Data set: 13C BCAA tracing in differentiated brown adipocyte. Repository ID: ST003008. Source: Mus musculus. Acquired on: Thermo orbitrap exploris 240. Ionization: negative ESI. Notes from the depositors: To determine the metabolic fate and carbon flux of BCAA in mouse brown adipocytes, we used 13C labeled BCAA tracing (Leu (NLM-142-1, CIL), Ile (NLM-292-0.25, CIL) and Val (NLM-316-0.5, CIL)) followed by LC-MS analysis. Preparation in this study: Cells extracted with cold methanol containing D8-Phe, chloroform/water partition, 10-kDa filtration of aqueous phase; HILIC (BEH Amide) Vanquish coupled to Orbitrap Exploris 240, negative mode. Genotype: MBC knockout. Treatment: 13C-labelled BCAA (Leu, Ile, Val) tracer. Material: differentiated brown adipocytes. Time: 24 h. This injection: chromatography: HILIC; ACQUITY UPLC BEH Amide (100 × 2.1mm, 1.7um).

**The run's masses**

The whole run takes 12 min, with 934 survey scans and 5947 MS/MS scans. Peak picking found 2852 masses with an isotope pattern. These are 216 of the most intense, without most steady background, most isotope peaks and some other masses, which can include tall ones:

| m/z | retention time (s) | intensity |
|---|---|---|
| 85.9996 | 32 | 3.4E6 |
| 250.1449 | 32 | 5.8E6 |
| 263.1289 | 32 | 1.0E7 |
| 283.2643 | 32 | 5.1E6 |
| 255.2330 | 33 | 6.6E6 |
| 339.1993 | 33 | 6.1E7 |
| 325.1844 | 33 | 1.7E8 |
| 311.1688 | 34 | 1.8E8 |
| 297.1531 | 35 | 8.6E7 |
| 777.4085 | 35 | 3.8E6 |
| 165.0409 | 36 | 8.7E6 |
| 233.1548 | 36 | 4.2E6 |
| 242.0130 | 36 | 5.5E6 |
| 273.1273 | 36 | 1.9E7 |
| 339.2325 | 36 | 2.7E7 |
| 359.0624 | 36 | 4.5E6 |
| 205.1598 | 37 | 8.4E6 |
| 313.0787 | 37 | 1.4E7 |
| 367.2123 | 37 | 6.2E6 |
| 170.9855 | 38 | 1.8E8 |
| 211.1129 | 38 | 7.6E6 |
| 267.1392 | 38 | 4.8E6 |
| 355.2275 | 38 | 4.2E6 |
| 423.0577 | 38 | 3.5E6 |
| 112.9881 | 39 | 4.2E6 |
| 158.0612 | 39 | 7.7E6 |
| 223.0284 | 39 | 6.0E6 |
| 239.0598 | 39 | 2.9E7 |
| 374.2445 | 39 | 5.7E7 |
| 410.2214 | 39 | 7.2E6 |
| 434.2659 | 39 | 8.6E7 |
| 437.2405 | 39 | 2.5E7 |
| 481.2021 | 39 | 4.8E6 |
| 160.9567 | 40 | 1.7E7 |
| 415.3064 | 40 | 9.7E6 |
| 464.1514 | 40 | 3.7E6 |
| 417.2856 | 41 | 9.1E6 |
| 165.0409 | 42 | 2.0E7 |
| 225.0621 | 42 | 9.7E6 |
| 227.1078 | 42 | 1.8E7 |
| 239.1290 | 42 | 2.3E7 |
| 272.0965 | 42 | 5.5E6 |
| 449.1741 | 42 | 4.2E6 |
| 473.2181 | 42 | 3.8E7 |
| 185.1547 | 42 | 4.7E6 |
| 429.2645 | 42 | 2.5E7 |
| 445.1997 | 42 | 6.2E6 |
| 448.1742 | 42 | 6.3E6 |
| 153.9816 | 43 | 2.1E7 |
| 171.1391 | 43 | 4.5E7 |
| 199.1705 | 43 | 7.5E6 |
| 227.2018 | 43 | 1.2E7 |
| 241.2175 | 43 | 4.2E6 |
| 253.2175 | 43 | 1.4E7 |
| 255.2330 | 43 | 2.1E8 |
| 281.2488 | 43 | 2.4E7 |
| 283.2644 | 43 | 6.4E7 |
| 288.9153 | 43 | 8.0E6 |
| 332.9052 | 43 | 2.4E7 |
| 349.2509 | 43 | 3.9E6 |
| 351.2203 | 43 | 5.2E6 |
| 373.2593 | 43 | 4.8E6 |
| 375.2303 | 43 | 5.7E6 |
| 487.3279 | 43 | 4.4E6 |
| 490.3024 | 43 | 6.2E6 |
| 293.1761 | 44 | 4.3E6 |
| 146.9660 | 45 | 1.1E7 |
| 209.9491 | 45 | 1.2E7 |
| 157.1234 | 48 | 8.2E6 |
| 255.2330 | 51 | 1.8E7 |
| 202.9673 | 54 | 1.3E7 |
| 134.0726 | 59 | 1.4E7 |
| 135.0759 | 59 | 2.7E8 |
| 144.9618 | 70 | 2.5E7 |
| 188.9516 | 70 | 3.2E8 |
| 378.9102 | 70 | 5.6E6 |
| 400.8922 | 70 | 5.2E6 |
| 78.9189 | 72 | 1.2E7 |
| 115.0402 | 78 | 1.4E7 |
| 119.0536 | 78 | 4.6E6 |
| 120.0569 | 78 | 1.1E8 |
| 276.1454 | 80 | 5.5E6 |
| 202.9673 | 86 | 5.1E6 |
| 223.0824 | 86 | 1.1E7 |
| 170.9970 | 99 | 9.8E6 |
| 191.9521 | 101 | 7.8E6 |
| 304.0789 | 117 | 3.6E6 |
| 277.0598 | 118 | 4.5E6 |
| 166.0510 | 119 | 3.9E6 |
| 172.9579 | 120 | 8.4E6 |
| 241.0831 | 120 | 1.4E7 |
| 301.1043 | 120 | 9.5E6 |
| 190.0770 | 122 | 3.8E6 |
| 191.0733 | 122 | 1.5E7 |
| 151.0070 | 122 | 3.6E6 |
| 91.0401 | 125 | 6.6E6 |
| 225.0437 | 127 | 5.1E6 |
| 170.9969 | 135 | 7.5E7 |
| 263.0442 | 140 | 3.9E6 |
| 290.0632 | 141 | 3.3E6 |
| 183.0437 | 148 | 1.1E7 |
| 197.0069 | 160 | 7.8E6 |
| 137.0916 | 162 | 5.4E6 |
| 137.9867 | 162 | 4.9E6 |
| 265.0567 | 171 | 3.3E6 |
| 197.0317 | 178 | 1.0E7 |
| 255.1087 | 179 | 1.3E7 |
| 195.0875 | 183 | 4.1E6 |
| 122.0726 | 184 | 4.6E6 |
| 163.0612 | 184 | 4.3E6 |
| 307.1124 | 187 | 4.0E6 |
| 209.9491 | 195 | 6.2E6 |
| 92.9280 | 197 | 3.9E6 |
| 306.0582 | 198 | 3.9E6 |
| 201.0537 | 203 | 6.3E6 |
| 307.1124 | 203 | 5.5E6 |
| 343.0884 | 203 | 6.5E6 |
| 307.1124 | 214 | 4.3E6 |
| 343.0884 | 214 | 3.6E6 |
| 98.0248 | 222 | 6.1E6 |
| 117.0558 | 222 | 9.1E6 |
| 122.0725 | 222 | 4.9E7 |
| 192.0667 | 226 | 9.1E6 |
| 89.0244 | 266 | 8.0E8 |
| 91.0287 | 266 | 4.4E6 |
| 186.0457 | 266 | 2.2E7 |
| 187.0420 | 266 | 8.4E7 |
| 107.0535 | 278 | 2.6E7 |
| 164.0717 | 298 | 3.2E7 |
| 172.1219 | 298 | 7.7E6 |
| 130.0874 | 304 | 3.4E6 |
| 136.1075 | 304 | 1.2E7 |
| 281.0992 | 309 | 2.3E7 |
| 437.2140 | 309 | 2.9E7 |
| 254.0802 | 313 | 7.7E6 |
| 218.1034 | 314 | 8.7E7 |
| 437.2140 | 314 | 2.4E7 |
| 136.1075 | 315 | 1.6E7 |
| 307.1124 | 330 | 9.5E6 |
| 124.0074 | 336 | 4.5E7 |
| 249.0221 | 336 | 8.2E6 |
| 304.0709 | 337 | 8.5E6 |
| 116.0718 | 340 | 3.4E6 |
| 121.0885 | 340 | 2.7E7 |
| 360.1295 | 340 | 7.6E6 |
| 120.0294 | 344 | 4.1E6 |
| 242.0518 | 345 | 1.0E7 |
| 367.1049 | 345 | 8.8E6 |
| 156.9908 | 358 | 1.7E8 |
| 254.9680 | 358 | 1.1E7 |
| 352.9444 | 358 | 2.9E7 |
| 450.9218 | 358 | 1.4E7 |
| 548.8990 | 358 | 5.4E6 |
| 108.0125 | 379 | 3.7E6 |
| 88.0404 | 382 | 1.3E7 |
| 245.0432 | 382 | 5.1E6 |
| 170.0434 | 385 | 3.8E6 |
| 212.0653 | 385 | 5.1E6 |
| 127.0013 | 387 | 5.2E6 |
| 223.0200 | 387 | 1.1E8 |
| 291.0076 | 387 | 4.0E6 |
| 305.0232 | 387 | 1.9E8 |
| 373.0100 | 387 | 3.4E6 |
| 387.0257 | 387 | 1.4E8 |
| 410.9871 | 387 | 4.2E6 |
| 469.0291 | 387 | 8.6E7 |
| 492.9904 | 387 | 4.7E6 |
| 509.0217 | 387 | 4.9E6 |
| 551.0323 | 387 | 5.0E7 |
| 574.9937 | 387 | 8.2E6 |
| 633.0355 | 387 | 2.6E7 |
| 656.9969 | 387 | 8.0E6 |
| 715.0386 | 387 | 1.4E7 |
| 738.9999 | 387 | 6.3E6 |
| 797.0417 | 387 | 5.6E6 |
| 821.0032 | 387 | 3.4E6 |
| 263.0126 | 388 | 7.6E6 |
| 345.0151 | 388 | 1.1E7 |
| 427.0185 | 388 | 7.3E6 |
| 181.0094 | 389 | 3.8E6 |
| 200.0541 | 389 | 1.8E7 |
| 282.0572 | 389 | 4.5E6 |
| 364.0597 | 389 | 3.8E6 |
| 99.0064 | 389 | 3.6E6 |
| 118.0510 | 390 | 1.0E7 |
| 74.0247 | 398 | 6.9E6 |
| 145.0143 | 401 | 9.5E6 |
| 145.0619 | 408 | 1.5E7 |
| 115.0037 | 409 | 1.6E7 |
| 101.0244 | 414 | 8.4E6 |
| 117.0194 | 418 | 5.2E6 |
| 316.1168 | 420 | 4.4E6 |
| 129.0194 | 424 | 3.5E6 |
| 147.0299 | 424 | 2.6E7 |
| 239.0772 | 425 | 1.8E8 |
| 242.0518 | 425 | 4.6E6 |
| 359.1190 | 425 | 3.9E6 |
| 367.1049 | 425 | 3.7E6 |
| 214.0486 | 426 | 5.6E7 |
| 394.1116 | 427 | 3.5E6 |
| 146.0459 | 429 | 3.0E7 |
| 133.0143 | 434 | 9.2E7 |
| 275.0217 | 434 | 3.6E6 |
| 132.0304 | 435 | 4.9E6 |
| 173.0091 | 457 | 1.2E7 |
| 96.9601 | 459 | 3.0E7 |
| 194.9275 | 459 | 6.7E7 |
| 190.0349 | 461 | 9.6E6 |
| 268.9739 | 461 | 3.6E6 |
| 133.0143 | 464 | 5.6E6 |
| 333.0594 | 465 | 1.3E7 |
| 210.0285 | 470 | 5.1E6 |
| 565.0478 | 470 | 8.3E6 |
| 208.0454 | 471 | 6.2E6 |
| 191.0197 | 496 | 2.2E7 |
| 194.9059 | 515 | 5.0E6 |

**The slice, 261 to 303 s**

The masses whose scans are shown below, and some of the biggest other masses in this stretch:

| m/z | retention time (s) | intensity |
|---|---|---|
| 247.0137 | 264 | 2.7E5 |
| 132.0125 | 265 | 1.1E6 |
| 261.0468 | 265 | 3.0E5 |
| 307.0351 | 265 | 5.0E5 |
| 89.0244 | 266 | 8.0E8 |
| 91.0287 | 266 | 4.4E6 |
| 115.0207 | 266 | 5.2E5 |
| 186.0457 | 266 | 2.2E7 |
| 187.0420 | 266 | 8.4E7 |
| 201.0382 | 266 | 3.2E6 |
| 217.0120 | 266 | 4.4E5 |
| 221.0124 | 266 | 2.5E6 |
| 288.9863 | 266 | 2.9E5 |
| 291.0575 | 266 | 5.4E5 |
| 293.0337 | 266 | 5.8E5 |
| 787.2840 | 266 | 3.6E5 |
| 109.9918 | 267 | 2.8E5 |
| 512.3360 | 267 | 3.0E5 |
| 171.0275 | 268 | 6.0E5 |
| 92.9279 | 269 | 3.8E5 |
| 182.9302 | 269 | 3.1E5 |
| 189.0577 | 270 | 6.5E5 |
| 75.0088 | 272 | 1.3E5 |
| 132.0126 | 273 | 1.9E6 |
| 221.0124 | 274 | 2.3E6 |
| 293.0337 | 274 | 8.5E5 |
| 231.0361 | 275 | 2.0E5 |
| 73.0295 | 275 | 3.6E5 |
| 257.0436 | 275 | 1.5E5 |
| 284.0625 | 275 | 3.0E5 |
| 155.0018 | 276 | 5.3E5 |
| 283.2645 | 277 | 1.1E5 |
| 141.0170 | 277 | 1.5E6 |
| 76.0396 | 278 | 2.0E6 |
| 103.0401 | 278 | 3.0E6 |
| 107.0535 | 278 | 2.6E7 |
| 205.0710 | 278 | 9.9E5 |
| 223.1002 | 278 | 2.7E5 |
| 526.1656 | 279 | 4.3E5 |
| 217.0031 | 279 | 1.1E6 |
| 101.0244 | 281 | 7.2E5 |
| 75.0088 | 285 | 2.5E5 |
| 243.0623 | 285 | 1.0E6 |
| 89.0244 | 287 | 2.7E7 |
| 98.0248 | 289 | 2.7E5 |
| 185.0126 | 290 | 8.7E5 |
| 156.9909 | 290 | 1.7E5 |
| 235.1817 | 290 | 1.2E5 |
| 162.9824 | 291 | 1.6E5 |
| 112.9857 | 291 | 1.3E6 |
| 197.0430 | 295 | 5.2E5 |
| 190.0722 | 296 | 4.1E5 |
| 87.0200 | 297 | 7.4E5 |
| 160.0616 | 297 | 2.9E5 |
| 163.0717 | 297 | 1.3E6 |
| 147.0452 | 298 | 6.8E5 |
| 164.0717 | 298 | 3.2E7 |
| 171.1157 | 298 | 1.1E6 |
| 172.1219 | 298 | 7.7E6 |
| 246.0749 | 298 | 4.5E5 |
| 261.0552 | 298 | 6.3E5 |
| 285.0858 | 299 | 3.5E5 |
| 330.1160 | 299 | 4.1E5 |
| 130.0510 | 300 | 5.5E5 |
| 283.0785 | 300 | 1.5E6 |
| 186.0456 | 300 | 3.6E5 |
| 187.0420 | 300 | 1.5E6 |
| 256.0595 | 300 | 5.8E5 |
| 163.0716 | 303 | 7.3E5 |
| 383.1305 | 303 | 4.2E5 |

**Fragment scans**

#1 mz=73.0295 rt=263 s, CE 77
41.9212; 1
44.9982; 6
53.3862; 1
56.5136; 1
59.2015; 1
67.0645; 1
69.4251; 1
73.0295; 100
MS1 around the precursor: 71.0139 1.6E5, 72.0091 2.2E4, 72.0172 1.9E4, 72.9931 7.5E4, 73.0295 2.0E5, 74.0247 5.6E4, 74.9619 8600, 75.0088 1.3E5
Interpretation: Neutral losses: C2H4 to 44.9982. Composition C3H5O2-; not identified further.

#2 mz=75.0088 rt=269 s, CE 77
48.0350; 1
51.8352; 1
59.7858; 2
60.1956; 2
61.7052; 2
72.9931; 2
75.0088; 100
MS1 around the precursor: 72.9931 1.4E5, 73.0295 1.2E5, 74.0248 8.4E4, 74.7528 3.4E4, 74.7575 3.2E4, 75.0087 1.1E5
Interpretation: Composition C2H3O3-; not identified further. This scan alone may not settle the call.

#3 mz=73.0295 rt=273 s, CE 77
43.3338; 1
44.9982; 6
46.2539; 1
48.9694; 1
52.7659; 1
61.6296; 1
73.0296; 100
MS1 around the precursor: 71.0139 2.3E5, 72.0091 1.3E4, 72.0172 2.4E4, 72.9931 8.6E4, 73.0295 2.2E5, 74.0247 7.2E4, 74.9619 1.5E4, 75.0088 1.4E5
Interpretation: Neutral losses: C2H4 to 44.9982. Composition C3H5O2-; not identified further. Confidence 1.00.
Chance of each structure for C3H6O2 [M-H]-: propionate, CCC(=O)O, p=11% | Hydroxyacetone, CC(=O)CO, p=4% | none of these, p=85%

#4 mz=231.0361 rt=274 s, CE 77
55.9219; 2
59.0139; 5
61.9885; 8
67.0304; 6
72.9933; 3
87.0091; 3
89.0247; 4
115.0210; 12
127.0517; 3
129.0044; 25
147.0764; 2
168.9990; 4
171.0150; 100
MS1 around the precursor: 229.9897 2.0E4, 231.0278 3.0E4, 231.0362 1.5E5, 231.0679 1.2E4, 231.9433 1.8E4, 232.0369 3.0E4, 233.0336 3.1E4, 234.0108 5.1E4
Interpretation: Neutral losses: C2H4O2 to 171.0150. Formula: undetermined. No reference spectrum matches.

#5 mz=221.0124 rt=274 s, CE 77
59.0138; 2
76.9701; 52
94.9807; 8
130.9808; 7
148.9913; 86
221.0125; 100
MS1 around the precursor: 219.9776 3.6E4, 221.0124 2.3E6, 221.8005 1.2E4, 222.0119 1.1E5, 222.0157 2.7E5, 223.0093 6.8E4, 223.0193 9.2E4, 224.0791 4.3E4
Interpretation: Fragment formulas: 148.9913 C4H5O4S-, 76.9701 CHO2S-. Best formula C7H10O6S as [M-H]-; not identified further.

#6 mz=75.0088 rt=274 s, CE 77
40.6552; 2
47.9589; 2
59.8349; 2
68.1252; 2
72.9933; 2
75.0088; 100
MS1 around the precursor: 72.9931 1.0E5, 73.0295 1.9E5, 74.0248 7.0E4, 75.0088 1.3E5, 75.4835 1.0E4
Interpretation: Composition C2H3O3-; not identified further. This scan alone may not settle the call.

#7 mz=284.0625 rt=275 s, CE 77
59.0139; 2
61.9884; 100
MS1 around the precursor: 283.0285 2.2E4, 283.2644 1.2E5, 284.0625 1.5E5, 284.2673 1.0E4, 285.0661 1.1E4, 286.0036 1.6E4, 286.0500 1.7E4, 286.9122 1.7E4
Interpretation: Formula candidates: C8H14NO10- 0.90. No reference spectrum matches.

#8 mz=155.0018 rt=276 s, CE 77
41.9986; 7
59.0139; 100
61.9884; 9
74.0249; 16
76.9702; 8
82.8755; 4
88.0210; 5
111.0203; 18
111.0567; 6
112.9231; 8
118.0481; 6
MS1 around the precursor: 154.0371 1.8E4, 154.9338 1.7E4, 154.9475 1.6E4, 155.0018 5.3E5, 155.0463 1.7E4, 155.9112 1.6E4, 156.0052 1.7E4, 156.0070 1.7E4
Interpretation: Ion formula probably C3H7O5S-. This scan alone may not settle the call. Confidence 0.82.

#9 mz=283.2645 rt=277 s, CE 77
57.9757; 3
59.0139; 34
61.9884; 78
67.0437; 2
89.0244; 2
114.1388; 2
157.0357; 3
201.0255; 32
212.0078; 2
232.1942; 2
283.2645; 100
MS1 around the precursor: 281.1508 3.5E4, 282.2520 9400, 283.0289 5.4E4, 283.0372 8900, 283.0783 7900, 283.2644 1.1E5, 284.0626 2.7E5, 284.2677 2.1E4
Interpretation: Ion formula probably C18H35O2-.

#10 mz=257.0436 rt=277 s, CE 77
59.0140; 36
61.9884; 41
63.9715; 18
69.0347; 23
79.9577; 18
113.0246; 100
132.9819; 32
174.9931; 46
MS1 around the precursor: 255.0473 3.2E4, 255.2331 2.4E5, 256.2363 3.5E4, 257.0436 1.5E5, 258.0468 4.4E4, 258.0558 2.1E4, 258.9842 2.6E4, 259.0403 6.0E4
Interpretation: By mass alone: 113.0246 C5H5O3-, 69.0347 C4H5O-, 59.0140 C2H3O2-. Often a marker: 113.0246 (hexuronic acid or hexose fragment); isomers are possible. Formula: undetermined. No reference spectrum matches.

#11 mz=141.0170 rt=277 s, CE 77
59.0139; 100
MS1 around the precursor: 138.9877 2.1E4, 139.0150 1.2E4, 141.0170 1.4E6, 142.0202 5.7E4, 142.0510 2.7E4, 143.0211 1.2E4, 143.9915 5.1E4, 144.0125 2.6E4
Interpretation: C4H6NaO4-; most likely C4H8O4 as [M+Na-2H]-. No structure assigned. Another ion of the same compound would help confirm this. Confidence 0.88.

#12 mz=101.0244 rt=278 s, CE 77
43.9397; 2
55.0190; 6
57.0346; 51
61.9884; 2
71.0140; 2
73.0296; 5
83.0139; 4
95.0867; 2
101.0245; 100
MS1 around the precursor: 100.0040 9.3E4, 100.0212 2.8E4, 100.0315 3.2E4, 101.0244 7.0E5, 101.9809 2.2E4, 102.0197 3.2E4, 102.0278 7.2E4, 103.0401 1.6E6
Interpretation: Composition C4H5O3-; not identified further. Confidence 1.00.

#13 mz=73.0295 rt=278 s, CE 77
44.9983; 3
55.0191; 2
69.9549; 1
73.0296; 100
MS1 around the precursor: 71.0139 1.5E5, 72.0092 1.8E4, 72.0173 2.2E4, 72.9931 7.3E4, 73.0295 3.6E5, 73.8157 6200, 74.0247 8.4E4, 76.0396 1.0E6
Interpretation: Neutral losses: H2O to 55.0191, C2H4 to 44.9983. C3H5O2-; most likely C3H6O2 as [M-H]-. No structure assigned. Confidence 0.78.
Chance of each structure for C3H6O2 [M-H]-: propionate, CCC(=O)O, p=41% | Hydroxyacetone, CC(=O)CO, p=19% | Lactaldehyde, CC(O)C=O, p=6% | none of these, p=34%

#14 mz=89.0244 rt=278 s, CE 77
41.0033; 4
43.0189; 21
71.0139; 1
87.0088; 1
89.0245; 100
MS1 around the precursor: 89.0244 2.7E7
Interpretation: Fragments: 43.0189 C2H3O-, 41.0033 C2HO-. Composition C3H5O3-; not identified further. Confidence 1.00.

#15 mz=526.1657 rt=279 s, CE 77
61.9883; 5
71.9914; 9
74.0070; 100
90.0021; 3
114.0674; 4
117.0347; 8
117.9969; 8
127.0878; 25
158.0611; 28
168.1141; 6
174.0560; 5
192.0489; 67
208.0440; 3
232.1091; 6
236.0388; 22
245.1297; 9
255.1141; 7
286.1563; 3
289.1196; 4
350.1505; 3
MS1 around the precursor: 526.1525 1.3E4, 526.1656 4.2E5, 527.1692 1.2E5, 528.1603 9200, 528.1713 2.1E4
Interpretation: Fragment formulas: 192.0489 C10H10NOS-, 158.0611 C10H8NO-, 74.0070 C2H4NS-. C26H28N3O7S-; most likely C26H29N3O7S as [M-H]-. No structure assigned. Confidence 0.76.

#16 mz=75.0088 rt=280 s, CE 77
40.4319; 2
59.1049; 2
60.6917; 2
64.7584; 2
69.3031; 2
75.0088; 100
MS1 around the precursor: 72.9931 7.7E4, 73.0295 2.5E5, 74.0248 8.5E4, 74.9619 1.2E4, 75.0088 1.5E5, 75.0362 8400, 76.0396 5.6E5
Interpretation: Composition C2H3O3-; not identified further. This scan alone may not settle the call.

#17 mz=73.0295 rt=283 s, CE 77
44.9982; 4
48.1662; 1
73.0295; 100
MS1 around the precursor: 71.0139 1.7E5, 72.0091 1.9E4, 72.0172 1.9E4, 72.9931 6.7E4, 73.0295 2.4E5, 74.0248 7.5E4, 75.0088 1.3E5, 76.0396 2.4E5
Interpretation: Neutral losses: C2H4 to 44.9982. Composition C3H5O2-; not identified further. This scan alone may not settle the call. Confidence 0.98.
Chance of each structure for C3H6O2 [M-H]-: propionate, CCC(=O)O, p=9% | Hydroxyacetone, CC(=O)CO, p=4% | none of these, p=87%

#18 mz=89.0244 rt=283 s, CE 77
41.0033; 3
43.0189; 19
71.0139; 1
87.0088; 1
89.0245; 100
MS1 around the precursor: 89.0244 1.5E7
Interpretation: Composition C3H5O3-; not identified further. Possibly formed in the source. Confidence 1.00.

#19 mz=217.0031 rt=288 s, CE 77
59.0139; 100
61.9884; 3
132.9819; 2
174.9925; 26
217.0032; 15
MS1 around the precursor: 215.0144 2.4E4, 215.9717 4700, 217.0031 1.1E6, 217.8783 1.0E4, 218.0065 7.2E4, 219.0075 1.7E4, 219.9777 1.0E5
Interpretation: Neutral losses: C2H2O to 174.9925. By mass alone: 59.0139 C2H3O2-. Formula candidates: C4H11O6P2- 0.10. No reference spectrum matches.

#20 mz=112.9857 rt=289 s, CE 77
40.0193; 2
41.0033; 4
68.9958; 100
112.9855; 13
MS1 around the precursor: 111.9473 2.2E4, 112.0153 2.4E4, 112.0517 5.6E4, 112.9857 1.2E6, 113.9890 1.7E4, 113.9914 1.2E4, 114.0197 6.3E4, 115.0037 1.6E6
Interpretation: Neutral losses: CO2 to 68.9958. [M-H]- of C2HF3O2, probably Trifluoroacetic acid, O=C(O)C(F)(F)F. Confidence 0.82. Likely class: Carboxylic acids and derivatives.
Chance of each structure for C2HF3O2 [M-H]-: Trifluoroacetic acid, O=C(O)C(F)(F)F, p=82% | none of these, p=18%

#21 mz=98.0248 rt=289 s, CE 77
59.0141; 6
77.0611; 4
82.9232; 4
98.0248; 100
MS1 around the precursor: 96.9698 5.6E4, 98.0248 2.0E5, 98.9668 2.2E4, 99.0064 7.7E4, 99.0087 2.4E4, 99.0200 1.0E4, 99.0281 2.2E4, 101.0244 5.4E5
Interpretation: C4H4NO2-; most likely C4H5NO2 as [M-H]-. No structure assigned.

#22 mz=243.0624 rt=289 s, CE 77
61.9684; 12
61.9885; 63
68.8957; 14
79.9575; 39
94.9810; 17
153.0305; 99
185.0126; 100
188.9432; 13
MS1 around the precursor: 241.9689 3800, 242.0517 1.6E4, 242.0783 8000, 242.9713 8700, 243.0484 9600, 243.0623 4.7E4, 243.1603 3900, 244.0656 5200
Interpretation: Ion formula probably C9H11N2O6-. Much of the strong signal is not assigned to this ion.

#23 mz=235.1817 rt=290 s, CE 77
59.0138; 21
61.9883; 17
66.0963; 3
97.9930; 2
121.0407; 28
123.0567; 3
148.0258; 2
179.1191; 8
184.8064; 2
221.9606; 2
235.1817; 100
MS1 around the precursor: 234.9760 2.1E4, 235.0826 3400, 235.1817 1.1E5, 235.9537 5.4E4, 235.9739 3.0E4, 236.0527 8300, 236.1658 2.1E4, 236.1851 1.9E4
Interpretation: Neutral losses: C4H8 to 179.1191. By mass alone: 123.0567 C6H7N2O-. Formula: undetermined. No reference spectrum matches.

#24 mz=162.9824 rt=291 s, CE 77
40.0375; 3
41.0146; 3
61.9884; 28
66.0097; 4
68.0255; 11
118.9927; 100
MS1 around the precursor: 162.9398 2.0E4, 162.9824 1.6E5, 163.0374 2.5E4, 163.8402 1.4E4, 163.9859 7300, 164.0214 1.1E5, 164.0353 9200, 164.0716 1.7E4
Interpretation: Neutral losses: CO2 to 118.9927. Ion formula probably C3F5O2-. Confidence 0.87.

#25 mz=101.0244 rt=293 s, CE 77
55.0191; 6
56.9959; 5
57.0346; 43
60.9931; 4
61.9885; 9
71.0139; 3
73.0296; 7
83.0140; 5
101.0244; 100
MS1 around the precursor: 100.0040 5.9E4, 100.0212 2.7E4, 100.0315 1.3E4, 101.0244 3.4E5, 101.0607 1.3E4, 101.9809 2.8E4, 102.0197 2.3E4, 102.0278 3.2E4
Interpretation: Composition C4H5O3-; not identified further. Confidence 1.00.

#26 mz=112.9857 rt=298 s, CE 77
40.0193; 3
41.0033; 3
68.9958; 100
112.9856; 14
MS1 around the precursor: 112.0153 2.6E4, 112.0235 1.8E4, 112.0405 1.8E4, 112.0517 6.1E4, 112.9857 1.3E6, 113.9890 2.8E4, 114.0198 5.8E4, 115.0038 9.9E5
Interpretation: Neutral losses: CO2 to 68.9958. [M-H]- of C2HF3O2, probably Trifluoroacetic acid, O=C(O)C(F)(F)F. Confidence 0.82. Likely class: Carboxylic acids and derivatives.
Chance of each structure for C2HF3O2 [M-H]-: Trifluoroacetic acid, O=C(O)C(F)(F)F, p=82% | none of these, p=18%

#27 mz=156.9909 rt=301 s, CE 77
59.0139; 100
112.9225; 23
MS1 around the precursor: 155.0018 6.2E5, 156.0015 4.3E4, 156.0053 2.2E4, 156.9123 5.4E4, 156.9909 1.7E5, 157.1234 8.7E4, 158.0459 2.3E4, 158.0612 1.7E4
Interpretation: Neutral losses: H3PO4 to 59.0139. By mass alone: 59.0139 C2H3O2-. Formula: undetermined. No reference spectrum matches. The spectrum may be mixed.

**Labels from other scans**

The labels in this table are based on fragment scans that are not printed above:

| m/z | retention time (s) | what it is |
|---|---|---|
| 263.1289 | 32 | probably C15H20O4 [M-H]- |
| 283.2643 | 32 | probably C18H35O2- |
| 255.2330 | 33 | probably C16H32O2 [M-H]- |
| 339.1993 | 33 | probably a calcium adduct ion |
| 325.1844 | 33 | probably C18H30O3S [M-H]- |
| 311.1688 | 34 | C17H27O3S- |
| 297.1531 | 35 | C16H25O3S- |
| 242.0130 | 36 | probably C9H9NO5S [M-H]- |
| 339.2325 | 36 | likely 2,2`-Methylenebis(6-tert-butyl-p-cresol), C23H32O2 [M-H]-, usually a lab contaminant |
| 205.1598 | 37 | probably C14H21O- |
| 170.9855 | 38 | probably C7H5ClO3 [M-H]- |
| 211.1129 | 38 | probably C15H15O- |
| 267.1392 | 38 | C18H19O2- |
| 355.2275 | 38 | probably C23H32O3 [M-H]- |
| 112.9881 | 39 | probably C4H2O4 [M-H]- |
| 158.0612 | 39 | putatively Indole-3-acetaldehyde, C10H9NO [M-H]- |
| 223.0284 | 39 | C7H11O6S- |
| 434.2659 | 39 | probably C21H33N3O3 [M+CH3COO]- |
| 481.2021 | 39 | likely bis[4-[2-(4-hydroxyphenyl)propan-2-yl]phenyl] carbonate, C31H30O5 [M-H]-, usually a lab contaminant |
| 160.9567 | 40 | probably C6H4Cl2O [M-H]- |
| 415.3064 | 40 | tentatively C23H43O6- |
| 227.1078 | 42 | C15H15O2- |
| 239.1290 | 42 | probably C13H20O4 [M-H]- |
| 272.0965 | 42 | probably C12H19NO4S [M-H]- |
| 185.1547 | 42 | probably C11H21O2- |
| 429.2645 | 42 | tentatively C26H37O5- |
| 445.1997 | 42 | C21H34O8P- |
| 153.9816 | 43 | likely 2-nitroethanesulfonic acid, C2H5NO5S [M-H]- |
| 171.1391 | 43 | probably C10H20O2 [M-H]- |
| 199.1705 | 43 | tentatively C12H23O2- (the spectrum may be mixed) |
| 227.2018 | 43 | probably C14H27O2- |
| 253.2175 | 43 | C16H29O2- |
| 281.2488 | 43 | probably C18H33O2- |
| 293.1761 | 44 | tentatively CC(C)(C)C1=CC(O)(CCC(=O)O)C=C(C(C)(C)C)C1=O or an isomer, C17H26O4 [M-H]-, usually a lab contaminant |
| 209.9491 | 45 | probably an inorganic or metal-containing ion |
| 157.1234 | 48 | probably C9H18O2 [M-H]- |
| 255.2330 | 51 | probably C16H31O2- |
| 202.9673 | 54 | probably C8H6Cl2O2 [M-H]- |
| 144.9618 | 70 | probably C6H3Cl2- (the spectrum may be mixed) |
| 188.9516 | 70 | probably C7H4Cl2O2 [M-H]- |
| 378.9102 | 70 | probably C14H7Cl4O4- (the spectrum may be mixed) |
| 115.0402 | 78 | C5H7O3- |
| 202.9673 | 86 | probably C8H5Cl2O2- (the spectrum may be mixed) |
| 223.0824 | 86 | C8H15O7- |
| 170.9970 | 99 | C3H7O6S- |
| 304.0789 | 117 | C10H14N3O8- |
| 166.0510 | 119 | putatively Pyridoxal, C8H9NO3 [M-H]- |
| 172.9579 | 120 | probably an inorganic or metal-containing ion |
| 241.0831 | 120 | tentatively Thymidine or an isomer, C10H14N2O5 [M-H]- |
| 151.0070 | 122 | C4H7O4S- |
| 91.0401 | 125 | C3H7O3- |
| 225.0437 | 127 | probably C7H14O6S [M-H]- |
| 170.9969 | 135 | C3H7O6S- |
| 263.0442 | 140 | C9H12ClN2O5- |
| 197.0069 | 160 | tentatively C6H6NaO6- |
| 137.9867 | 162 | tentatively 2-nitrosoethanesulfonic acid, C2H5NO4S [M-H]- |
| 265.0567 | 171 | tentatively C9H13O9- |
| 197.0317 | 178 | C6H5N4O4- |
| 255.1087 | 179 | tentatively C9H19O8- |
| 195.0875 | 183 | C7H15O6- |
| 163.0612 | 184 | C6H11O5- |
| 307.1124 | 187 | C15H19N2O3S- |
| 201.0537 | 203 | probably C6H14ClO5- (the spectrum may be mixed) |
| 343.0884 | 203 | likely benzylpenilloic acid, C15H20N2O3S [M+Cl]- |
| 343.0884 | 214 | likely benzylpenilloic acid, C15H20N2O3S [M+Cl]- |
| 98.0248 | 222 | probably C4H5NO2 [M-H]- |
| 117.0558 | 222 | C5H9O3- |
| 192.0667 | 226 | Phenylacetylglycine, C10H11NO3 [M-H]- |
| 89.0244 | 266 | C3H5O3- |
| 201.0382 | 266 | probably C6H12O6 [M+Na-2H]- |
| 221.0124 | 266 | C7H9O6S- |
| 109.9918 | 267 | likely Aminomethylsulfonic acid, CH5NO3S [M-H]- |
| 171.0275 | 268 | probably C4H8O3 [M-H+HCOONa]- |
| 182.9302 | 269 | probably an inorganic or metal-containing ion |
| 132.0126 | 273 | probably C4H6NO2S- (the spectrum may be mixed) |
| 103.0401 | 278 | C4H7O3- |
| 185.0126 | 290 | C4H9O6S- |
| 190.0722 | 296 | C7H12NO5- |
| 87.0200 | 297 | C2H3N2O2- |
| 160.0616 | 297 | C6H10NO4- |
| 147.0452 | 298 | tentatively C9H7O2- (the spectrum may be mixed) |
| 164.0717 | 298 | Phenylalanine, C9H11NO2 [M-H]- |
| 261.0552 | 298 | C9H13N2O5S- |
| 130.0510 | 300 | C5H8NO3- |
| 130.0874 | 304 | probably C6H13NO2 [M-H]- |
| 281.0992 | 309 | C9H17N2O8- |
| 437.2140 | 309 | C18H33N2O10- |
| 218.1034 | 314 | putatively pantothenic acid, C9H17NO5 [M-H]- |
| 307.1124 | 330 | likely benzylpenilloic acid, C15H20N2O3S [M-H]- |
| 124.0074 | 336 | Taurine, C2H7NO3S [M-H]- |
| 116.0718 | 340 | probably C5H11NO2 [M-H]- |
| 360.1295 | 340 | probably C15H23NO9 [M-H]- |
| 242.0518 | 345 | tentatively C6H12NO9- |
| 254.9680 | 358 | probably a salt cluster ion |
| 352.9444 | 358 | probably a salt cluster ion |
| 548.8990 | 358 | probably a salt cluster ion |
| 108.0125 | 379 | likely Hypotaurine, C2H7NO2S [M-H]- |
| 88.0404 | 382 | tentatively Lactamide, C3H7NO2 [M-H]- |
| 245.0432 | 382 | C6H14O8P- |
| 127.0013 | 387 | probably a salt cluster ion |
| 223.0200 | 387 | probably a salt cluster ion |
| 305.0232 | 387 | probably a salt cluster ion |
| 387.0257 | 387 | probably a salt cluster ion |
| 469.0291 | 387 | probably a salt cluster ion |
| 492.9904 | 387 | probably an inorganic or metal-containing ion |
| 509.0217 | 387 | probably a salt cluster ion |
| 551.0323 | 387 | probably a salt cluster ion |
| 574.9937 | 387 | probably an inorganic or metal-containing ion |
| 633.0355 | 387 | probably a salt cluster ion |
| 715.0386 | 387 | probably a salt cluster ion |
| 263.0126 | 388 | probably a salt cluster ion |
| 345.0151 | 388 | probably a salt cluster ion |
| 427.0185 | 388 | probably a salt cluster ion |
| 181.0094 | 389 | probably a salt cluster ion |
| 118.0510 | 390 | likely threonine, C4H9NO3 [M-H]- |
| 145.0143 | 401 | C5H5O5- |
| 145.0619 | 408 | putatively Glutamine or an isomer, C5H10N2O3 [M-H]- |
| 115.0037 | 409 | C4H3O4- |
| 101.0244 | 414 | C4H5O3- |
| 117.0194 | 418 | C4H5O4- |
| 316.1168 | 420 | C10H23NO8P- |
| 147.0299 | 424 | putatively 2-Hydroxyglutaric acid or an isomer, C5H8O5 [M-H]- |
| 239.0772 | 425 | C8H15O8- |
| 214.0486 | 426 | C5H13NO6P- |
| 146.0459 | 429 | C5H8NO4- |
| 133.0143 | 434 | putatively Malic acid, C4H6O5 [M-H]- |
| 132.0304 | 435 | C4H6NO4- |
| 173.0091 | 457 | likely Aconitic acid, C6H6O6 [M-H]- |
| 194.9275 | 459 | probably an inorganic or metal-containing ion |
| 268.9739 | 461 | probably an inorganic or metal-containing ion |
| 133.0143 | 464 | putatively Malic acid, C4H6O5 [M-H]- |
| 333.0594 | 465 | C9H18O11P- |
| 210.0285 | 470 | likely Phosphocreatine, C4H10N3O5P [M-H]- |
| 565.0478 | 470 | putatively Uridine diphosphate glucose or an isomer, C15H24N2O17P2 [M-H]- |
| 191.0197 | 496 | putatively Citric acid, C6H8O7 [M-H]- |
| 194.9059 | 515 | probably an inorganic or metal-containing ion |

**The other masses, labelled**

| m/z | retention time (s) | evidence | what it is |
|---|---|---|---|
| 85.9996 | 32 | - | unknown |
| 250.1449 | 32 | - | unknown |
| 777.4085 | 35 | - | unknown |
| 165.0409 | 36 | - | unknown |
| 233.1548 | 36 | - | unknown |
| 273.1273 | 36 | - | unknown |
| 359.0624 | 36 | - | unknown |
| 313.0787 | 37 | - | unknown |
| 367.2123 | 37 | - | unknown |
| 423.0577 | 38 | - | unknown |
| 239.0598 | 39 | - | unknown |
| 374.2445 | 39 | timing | probably [M-H]- of the molecule that gives 434.2659 (C21H33N3O3) |
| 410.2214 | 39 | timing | probably [M+Cl]- of the molecule that gives 434.2659 (C21H33N3O3) |
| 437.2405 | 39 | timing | probably [M+NO3]- of the molecule that gives 434.2659 (C21H33N3O3) |
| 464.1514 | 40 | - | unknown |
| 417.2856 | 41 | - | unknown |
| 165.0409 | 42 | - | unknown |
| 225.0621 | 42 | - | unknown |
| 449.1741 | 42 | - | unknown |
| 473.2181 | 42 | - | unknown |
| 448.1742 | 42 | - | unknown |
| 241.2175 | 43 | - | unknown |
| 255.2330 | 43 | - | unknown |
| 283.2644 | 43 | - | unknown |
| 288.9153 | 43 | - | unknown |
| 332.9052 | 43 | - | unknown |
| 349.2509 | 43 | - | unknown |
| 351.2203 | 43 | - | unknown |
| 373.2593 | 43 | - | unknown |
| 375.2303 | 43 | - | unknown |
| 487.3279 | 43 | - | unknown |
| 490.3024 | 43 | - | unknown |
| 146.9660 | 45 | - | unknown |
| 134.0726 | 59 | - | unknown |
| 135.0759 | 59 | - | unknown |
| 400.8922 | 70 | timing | probably [2M+Na-2H]- of the molecule that gives 188.9516 (C7H4Cl2O2) |
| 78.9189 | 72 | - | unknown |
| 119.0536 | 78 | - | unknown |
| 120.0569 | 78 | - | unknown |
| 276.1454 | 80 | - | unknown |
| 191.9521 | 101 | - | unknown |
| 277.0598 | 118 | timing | probably [M+Cl]- of the molecule that gives 241.0831 (tentatively Thymidine or an isomer) |
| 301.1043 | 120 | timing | probably [M+CH3COO]- of the molecule that gives 241.0831 (tentatively Thymidine or an isomer) |
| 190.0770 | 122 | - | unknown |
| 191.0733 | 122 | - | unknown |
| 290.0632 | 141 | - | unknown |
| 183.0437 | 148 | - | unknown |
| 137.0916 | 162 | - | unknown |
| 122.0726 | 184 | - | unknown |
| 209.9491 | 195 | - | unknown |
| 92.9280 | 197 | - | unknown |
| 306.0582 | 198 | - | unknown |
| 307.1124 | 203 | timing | probably [M-H]- of the molecule that gives 343.0884 (likely benzylpenilloic acid) |
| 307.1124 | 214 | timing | probably [M-H]- of the molecule that gives 343.0884 (likely benzylpenilloic acid) |
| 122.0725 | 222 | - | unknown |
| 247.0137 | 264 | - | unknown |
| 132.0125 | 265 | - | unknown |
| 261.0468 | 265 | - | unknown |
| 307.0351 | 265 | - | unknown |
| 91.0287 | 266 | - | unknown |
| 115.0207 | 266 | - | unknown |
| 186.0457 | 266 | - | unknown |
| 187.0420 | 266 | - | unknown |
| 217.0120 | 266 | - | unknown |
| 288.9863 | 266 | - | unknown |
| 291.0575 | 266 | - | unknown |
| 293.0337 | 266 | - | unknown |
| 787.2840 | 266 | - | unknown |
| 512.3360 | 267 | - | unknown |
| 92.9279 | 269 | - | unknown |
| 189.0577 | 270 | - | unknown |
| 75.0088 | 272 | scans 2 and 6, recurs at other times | probably C2H3O3- (perhaps background, or a peak's tail) |
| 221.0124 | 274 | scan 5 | probably C7H10O6S [M-H]- |
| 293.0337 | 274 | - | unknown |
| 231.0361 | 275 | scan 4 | unknown |
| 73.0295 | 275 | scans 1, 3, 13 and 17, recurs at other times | probably C3H6O2 [M-H]- (perhaps background, or a peak's tail) |
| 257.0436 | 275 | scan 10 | unknown |
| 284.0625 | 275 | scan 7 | unknown |
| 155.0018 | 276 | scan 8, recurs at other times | tentatively C3H7O5S- (perhaps background, or a peak's tail) |
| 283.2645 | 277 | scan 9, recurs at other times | tentatively C18H35O2- (perhaps background, or a peak's tail) |
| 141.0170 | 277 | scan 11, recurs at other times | probably C4H8O4 [M+Na-2H]- (perhaps background, or a peak's tail) |
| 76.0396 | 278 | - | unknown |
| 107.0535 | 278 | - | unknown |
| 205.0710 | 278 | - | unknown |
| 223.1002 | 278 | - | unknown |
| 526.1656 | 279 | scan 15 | probably C26H29N3O7S [M-H]- |
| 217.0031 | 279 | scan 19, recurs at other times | unknown (perhaps background, or a peak's tail) |
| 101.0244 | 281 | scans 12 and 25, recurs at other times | C4H5O3- (perhaps background, or a peak's tail) |
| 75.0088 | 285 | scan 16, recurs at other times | probably C2H3O3- (perhaps background, or a peak's tail) |
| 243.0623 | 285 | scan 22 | tentatively C9H11N2O6- (the spectrum may be mixed) |
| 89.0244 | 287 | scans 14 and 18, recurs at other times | C3H5O3- (perhaps background, or a peak's tail) |
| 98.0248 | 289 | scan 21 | probably C4H5NO2 [M-H]- |
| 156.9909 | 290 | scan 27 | unknown |
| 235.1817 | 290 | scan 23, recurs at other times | unknown (perhaps background, or a peak's tail) |
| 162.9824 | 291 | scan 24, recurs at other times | tentatively C3F5O2- (perhaps background, or a peak's tail) |
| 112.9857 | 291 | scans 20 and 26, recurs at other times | likely Trifluoroacetic acid, C2HF3O2 [M-H]-, usually a lab contaminant (perhaps background, or a peak's tail) |
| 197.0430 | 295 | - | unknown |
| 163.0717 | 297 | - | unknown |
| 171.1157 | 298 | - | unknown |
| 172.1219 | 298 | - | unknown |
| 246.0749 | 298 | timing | probably [M-H+CH3COONa]- of the molecule that gives 164.0717 (Phenylalanine) |
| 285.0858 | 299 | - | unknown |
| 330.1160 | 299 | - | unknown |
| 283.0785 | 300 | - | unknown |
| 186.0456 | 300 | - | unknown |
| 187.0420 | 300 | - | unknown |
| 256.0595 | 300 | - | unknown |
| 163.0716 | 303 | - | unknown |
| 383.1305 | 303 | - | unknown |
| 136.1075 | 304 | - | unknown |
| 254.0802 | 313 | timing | probably [M+Cl]- of the molecule that gives 218.1034 (putatively pantothenic acid) |
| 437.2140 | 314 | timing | probably [2M-H]- of the molecule that gives 218.1034 (putatively pantothenic acid) |
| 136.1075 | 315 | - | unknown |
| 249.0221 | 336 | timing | probably [2M-H]- of the molecule that gives 124.0074 (Taurine) |
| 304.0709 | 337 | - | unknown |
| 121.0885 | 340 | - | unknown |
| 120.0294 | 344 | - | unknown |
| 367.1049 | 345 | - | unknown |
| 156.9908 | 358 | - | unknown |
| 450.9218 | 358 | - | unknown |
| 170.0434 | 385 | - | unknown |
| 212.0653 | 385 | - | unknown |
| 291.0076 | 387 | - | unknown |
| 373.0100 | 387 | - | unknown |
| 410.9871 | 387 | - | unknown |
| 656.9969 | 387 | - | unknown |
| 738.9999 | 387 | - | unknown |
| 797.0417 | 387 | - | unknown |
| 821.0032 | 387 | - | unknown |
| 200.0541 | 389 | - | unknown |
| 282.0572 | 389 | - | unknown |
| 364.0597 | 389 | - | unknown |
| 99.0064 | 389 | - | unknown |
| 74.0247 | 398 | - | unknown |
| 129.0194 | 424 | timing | probably [M-H-H2O]- of the molecule that gives 147.0299 (putatively 2-Hydroxyglutaric acid or an isomer) |
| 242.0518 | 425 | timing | probably [M+NO3]- of the molecule that gives 239.0772 (C6H12O6) |
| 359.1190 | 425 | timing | probably [2M-H]- of the molecule that gives 239.0772 (C6H12O6) |
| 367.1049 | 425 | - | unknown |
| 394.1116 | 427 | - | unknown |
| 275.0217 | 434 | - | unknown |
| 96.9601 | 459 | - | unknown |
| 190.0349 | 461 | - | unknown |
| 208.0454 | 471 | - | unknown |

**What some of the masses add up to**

- At 39 s, 4 masses probably come from one molecule, C21H33N3O3: 434.2659 [M+CH3COO]-, 374.2445 [M-H]-, 410.2214 [M+Cl]- and 437.2405 [M+NO3]-.
- At 70 s, 2 masses probably come from one molecule, C7H4Cl2O2: 188.9516 [M-H]- and 400.8922 [2M+Na-2H]-.
- At 120 s, 3 masses probably come from one molecule, tentatively Thymidine or an isomer (C10H14N2O5): 241.0831 [M-H]-, 301.1043 [M+CH3COO]- and 277.0598 [M+Cl]-.
- At 203 s, 2 masses probably come from one molecule, likely benzylpenilloic acid (C15H20N2O3S): 343.0884 [M+Cl]- and 307.1124 [M-H]-.
- At 214 s, 2 masses probably come from one molecule, likely benzylpenilloic acid (C15H20N2O3S): 343.0884 [M+Cl]- and 307.1124 [M-H]-.
- At 298 s, 2 masses probably come from one molecule, Phenylalanine (C9H11NO2): 164.0717 [M-H]- and 246.0749 [M-H+CH3COONa]-.
- At 314 s, 3 masses probably come from one molecule, putatively pantothenic acid (C9H17NO5): 218.1034 [M-H]-, 254.0802 [M+Cl]- and 437.2140 [2M-H]-.
- At 336 s, 2 masses probably come from one molecule, Taurine (C2H7NO3S): 124.0074 [M-H]- and 249.0221 [2M-H]-.
- At 424 s, 2 masses probably come from one molecule, putatively 2-Hydroxyglutaric acid or an isomer (C5H8O5): 147.0299 [M-H]- and 129.0194 [M-H-H2O]-.
- At 425 s, 3 masses probably come from one molecule, C6H12O6: 239.0772 [M+CH3COO]-, 242.0518 [M+NO3]- and 359.1190 [2M-H]-.